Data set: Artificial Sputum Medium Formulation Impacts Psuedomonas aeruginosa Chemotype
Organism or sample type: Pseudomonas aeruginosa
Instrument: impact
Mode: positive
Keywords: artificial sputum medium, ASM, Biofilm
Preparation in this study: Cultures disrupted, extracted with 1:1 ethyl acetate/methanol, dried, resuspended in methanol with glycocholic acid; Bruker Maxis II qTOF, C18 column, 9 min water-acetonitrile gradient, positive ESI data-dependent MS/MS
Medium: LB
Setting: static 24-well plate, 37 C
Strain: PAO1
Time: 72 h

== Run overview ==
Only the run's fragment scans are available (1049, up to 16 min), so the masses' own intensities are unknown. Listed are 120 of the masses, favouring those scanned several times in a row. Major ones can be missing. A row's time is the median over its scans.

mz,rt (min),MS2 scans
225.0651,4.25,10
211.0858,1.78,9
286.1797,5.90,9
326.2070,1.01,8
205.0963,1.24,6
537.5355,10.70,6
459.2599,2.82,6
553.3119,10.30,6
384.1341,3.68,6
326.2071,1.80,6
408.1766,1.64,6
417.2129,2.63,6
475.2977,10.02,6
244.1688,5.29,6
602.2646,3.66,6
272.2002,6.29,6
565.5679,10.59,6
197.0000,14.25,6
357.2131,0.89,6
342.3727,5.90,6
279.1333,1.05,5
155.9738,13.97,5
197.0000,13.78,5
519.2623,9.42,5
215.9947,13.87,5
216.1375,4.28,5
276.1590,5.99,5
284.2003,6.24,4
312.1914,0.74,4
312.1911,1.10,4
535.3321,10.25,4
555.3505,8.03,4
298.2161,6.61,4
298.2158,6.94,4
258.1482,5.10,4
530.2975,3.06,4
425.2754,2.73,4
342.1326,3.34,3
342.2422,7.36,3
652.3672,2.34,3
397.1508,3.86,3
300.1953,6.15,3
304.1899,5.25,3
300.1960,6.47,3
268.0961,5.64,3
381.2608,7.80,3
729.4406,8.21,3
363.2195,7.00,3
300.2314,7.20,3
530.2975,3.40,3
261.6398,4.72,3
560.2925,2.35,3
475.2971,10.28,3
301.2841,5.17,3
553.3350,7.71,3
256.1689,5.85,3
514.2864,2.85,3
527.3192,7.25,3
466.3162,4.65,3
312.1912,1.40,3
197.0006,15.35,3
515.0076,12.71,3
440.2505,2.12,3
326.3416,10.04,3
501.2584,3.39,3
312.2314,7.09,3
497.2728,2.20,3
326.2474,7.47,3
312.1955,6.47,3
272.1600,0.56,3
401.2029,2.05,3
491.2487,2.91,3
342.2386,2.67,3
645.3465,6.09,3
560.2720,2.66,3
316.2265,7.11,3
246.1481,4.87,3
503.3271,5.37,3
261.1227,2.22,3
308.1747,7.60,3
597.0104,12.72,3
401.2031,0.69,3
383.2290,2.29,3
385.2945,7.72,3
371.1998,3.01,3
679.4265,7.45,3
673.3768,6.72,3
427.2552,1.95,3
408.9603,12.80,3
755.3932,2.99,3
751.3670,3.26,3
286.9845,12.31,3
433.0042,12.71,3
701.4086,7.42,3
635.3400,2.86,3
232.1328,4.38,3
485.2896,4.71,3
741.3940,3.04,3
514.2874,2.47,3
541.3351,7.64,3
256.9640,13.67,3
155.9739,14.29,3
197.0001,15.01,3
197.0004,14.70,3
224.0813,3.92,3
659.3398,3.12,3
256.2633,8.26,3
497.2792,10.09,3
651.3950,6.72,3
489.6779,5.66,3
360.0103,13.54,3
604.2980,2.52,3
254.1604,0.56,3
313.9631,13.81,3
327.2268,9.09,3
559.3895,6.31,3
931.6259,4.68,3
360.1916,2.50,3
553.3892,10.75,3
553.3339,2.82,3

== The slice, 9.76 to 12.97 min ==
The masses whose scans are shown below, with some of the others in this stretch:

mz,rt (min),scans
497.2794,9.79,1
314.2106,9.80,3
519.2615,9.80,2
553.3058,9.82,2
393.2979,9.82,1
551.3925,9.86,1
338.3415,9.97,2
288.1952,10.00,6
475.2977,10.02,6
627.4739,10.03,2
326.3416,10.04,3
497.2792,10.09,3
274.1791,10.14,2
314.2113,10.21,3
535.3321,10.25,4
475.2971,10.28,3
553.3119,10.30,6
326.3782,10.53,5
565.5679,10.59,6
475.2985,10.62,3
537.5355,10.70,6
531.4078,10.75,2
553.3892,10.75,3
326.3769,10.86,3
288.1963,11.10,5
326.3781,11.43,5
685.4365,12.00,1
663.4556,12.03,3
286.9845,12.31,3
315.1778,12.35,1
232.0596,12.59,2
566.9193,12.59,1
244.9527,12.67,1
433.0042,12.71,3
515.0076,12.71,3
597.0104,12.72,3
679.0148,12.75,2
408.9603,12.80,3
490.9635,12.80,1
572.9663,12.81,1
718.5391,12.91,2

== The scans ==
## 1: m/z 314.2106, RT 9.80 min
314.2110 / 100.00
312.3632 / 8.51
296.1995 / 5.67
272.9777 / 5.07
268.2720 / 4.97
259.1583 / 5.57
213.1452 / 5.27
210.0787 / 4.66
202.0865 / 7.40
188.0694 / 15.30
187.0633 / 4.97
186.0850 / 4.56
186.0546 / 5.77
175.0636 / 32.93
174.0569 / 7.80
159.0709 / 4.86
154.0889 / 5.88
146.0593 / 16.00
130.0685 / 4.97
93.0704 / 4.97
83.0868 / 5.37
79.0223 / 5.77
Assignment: Likely formula C20H27NO2 ([M+H]+, ion C20H28NO2+).

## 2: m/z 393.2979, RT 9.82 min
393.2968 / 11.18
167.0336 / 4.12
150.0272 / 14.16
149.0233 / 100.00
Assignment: Ion formula probably C22H42NaO4+. A better scan would help confirm this.

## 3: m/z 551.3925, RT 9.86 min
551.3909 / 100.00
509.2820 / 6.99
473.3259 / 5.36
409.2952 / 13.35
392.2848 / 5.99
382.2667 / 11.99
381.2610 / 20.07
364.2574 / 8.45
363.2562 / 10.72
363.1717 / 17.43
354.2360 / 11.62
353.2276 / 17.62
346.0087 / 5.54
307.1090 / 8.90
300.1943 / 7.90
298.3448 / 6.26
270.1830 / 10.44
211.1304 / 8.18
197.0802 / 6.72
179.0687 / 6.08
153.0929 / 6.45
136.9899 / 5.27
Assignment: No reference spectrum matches. No formula scored well.

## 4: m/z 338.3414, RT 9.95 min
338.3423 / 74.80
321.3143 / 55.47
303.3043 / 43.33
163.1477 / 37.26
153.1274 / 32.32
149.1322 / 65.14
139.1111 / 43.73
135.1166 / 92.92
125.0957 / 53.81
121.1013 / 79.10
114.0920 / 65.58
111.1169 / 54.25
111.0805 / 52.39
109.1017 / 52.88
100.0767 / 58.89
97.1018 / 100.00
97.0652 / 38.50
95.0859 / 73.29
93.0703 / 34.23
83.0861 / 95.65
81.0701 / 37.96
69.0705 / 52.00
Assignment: Likely formula C22H43NO ([M+H]+, ion C22H44NO+). Likely class: Fatty Acyls.
Fragment ions: 69.0705 C5H9+ | 81.0701 C6H9+ | 83.0861 C6H11+ | 93.0703 C7H9+ | 95.0859 C7H11+ | 97.0652 C6H9O+ | 97.1018 C7H13+ | 109.1017 C8H13+ | 111.0805 C7H11O+ | 111.1169 C8H15+ | 114.0920 C6H12NO+ | 121.1013 C9H13+ | 125.0957 C8H13O+ | 135.1166 C10H15+ | 139.1111 C9H15O+ | 149.1322 C11H17+ | 153.1274 C10H17O+ | 163.1477 C12H19+ | 303.3043 C22H39+ (loss of H2O + NH3) | 321.3143 C22H41O+ (loss of NH3) | 338.3423 C22H44NO+ (precursor)

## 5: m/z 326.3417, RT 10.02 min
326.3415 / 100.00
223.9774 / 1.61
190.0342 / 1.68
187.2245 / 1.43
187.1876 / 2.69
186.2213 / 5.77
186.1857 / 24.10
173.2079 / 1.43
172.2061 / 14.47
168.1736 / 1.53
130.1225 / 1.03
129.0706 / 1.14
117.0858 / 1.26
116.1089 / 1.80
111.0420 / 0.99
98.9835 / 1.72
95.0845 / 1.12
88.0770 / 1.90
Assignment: Ion formula probably C21H44NO+. A better scan would help confirm this.
Fragment ions: 95.0845 C7H11+ | 130.1225 C7H16NO+ | 168.1736 C11H22N+ | 172.2061 C11H26N+ | 186.1857 C11H24NO+ | 186.2213 C12H28N+ | 326.3415 C21H44NO+ (precursor)

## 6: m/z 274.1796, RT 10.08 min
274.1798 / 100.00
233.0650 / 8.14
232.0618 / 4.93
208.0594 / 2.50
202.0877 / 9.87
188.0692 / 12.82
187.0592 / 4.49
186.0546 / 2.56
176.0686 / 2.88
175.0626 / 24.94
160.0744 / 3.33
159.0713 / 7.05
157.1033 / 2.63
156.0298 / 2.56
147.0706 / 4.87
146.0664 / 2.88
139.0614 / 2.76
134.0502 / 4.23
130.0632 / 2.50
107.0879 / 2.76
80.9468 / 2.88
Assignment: Likely formula C17H23NO2 ([M+H]+, ion C17H24NO2+).

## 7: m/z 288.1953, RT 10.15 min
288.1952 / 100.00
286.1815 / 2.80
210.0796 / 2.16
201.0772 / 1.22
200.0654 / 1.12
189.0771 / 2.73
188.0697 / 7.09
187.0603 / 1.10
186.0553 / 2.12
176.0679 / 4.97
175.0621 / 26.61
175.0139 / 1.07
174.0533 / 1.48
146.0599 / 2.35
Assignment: Composition C18H26NO2+; not identified further. A better scan would help confirm this.
Fragment ions: 146.0599 C9H8NO+ | 175.0621 C10H9NO2+• | 188.0697 C11H10NO2+ | 189.0771 C11H11NO2+• | 288.1952 C18H26NO2+ (precursor)

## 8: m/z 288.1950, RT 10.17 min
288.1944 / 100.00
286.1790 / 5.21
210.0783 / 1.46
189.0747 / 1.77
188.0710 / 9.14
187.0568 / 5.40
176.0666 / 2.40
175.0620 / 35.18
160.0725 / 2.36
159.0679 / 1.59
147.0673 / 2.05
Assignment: Composition C18H26NO2+; not identified further. Likely class: Quinolines and derivatives.
Fragment ions: 175.0620 C10H9NO2+• | 188.0710 C11H10NO2+ | 288.1944 C18H26NO2+ (precursor)

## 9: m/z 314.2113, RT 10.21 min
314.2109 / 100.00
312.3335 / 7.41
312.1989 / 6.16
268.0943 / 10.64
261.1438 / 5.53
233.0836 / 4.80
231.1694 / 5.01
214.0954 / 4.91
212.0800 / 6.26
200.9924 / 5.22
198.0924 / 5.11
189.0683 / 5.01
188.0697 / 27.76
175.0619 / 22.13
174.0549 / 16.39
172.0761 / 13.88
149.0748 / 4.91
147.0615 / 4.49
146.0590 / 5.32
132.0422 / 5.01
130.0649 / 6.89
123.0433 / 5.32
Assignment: Ion formula probably C20H28NO2+.

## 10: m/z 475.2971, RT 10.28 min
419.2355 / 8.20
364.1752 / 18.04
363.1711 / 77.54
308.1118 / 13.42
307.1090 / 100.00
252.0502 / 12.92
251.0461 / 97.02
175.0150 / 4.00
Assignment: Likely formula C28H43O4P ([M+H]+, ion C28H44O4P+). Likely class: Organic phosphoric acids and derivatives.
Fragment ions: 175.0150 C6H8O4P+ | 251.0461 C12H12O4P+ | 307.1090 C16H20O4P+ | 363.1711 C20H28O4P+ | 419.2355 C24H36O4P+ (loss of C4H8)

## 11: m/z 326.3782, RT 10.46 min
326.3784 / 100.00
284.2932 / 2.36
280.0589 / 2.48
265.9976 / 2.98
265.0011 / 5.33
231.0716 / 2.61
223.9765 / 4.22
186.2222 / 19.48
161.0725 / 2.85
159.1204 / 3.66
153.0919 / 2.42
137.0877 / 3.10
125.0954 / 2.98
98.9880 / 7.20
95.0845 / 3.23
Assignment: Composition C22H48N+; not identified further. A better scan would help confirm this.

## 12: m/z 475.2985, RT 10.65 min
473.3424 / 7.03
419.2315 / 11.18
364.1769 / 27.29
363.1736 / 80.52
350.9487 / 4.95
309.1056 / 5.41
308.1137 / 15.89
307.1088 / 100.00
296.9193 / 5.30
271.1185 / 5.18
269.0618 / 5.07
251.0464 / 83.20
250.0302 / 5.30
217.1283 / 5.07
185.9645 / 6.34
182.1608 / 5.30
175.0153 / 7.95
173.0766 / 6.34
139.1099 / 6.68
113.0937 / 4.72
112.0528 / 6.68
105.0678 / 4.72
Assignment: [M+H]+ of C28H43O4P; best candidate, uncertain: bis(2,4-ditert-butylphenyl) hydrogen phosphate, CC(C)(C)c1ccc(OP(=O)(O)Oc2ccc(C(C)(C)C)cc2C(C)(C)C)c(C(C)(C)C)c1. Likely class: Organic phosphoric acids and derivatives. A better scan would help confirm this.
Possible structures for C28H43O4P [M+H]+ (probability): bis(2,4-ditert-butylphenyl) hydrogen phosphate, CC(C)(C)c1ccc(OP(=O)(O)Oc2ccc(C(C)(C)C)cc2C(C)(C)C)c(C(C)(C)C)c1: 0.52 | something else: 0.48
Fragment ions: 175.0153 C6H8O4P+ | 251.0464 C12H12O4P+ | 307.1088 C16H20O4P+ | 419.2315 C24H36O4P+ (loss of C4H8)

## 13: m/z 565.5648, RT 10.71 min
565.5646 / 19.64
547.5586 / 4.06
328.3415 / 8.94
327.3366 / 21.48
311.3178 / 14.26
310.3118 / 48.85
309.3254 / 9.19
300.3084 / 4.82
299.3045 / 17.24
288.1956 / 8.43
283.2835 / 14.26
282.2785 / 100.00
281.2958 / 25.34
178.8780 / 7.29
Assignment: Likely N-[2-(hexadecanoylamino)ethyl]octadecanamide, CCCCCCCCCCCCCCCCCC(=O)NCCNC(=O)CCCCCCCCCCCCCCC or a close isomer (C36H72N2O2, [M+H]+).
Fragment ions: 281.2958 C18H37N2+ | 282.2785 C18H36NO+ | 299.3045 C18H39N2O+ | 309.3254 C20H41N2+ | 327.3366 C20H43N2O+ | 565.5646 C36H73N2O2+ (precursor)

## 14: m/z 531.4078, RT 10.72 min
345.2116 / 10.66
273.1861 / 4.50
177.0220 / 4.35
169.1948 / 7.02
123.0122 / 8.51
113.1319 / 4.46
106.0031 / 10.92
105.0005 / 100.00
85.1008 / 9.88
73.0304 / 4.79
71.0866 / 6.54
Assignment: Likely formula C30H58O5S ([M+H]+, ion C30H59O5S+). Likely class: Carboxylic acids and derivatives.
Possible structures for C30H58O5S [M+H]+ (probability): Didodecyl 3,3'-sulphinylbispropionate, CCCCCCCCCCCCOC(=O)CC[S+]([O-])CCC(=O)OCCCCCCCCCCCC: 0.44 | CCCCCCCCCCCCOC(=O)CCSCCC(=O)OCCCCCCC(O)CCCCC: 0.04 | CCCCCCCCCCCCOC(=O)CCSCC(O)C(=O)OCCCCCCCCCCCC: 0.03 | CCCCCCCCCCCCOC(=O)CCSCCC(=O)OCCCCCCCCCCCCO (in silico): 0.03 | something else: 0.46
Fragment ions: 85.1008 C6H13+ | 105.0005 C3H5O2S+ | 113.1319 C8H17+ | 169.1948 C12H25+ | 177.0220 C6H9O4S+ | 273.1861 C15H29O2S+

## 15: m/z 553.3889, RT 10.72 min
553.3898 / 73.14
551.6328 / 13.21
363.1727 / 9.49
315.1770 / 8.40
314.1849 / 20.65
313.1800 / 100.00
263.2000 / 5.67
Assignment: Comes out with scan 14, and together they fit one molecule, C30H58O5S, as [M+H]+ there and [M+Na]+ here. That would make the ion C30H58NaO5S+.
Possible structures for C30H58O5S [M+Na]+ (probability): Didodecyl 3,3'-sulphinylbispropionate, CCCCCCCCCCCCOC(=O)CC[S+]([O-])CCC(=O)OCCCCCCCCCCCC: 0.37 | something else: 0.63
Fragment ions: 263.2000 C17H27O2+ | 313.1800 C15H30NaO3S+ | 553.3898 C30H58NaO5S+ (precursor)

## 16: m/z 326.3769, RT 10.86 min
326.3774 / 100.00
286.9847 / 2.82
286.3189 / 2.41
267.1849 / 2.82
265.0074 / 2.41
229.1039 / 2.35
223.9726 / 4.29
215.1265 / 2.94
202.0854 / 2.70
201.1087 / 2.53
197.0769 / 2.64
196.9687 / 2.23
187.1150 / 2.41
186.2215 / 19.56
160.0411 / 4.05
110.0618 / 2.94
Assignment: Tentatively Didecyl-dimethylammonium, CCCCCCCCCC[N+](C)(C)CCCCCCCCCC or a related isomer (C22H48N, [M]+).

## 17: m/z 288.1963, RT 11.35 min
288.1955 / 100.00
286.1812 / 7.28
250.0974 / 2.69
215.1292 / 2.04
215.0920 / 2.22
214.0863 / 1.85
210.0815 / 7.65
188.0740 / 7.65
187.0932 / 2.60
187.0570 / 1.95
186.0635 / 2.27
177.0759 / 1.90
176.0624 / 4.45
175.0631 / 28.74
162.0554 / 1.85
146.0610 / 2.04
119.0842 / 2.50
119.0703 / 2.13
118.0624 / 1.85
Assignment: Composition C18H26NO2+; not identified further. Likely class: Quinolines and derivatives. A better scan would help confirm this.
Fragment ions: 162.0554 C9H8NO2+ | 175.0631 C10H9NO2+• | 288.1955 C18H26NO2+ (precursor)

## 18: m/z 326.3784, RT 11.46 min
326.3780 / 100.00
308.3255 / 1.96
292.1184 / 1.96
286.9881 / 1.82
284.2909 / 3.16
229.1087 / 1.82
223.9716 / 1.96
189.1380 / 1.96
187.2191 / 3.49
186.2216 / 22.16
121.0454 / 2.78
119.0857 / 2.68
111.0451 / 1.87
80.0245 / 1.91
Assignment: Tentatively Didecyl-dimethylammonium, CCCCCCCCCC[N+](C)(C)CCCCCCCCCC or a related isomer (C22H48N, [M]+). Likely class: Organonitrogen compounds.
Possible structures for C22H48N [M]+ (probability): Didecyl-dimethylammonium, CCCCCCCCCC[N+](C)(C)CCCCCCCCCC: 0.39 | something else: 0.61
Fragment ions: 186.2216 C12H28N+ | 326.3780 C22H48N+ (precursor)

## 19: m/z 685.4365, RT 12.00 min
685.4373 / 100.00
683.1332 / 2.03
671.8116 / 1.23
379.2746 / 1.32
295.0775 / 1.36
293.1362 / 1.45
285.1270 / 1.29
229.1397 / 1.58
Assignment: Composition C42H63NaO4P+; not identified further. Another ion of the same compound would help confirm this.

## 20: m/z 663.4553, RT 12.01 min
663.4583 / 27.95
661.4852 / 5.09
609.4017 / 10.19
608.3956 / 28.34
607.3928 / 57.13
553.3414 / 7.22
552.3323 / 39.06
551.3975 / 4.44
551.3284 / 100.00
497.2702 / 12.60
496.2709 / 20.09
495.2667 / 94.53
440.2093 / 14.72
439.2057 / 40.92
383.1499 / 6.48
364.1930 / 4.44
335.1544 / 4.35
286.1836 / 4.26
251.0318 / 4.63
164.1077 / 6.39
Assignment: Tris(2,4-di-tert-butylphenyl)phosphate, C42H63O4P, [M+H]+, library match (level 2). SMILES CC(C)(C)c1ccc(OP(=O)(Oc2ccc(C(C)(C)C)cc2C(C)(C)C)Oc2ccc(C(C)(C)C)cc2C(C)(C)C)c(C(C)(C)C)c1. (Organic acids and derivatives > Organic phosphoric acids and derivatives).
Fragment ions: 495.2667 C30H40O4P+ | 551.3284 C34H48O4P+ | 607.3928 C38H56O4P+ (loss of C4H8) | 663.4583 C42H64O4P+ (precursor)

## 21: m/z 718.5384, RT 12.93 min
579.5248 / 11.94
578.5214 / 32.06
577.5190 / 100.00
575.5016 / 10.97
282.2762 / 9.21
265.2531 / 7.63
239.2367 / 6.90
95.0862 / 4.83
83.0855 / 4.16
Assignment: [M+H]+ of PE 34:1, C39H76NO8P (rule-based lipid annotation).
Fragment ions: 83.0855 C6H11+ | 95.0862 C7H11+ | 239.2367 C16H31O+ | 265.2531 C18H33O+ | 575.5016 C37H67O4+ | 577.5190 C37H69O4+

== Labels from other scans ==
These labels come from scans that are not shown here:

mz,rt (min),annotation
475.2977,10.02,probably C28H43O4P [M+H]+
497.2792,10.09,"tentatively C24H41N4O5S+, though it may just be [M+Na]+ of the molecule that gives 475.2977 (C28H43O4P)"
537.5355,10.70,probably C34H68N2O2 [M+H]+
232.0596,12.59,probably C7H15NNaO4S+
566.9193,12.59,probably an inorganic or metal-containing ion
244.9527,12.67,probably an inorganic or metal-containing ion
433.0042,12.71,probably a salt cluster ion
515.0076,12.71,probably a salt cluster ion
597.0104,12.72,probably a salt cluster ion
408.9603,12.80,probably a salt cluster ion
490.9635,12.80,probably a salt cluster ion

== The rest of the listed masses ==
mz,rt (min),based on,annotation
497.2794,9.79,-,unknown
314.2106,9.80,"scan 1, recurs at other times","probably C20H27NO2 [M+H]+ (perhaps background, or a peak's tail)"
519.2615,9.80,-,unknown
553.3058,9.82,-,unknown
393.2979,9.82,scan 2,tentatively C22H42NaO4+
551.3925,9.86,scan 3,unknown
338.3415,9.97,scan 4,probably C22H43NO [M+H]+
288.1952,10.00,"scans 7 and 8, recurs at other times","probably C18H26NO2+ (perhaps background, or a peak's tail)"
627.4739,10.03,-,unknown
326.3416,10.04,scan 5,tentatively C21H44NO+
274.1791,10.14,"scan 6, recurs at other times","probably C17H23NO2 [M+H]+ (perhaps background, or a peak's tail)"
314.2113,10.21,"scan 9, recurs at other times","tentatively C20H28NO2+ (perhaps background, or a peak's tail)"
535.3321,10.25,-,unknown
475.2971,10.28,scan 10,probably C28H43O4P [M+H]+
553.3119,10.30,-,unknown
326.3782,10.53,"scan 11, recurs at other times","probably C22H48N+ (perhaps background, or a peak's tail)"
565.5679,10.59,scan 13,"likely N-[2-(hexadecanoylamino)ethyl]octadecanamide or an isomer, C36H72N2O2 [M+H]+, usually a lab contaminant"
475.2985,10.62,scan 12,"tentatively bis(2,4-ditert-butylphenyl) hydrogen phosphate, C28H43O4P [M+H]+, usually a lab contaminant"
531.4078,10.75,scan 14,probably C30H58O5S [M+H]+
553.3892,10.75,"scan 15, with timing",probably [M+Na]+ of the molecule that gives 531.4078 (C30H58O5S)
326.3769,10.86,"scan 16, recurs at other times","tentatively Didecyl-dimethylammonium or an isomer, C22H48N [M]+, usually a lab contaminant (perhaps background, or a peak's tail)"
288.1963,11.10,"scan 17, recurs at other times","probably C18H26NO2+ (perhaps background, or a peak's tail)"
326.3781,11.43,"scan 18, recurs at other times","tentatively Didecyl-dimethylammonium or an isomer, C22H48N [M]+, usually a lab contaminant (perhaps background, or a peak's tail)"
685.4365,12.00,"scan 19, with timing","probably [M+Na]+ of the molecule that gives 663.4556 (putatively Tris(2,4-di-tert-butylphenyl)phosphate), usually a lab contaminant"
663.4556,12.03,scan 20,"putatively Tris(2,4-di-tert-butylphenyl)phosphate, C42H63O4P [M+H]+, usually a lab contaminant"
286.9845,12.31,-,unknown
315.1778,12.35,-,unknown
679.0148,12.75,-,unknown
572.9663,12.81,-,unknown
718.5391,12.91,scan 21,"PE 34:1, C39H76NO8P [M+H]+"

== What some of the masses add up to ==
- At 10.75 min, 2 masses probably come from one molecule, C30H58O5S: 531.4078 [M+H]+ and 553.3892 [M+Na]+.
- At 12.03 min, 2 masses probably come from one molecule, putatively Tris(2,4-di-tert-butylphenyl)phosphate (C42H63O4P), usually a lab contaminant: 663.4556 [M+H]+ and 685.4365 [M+Na]+.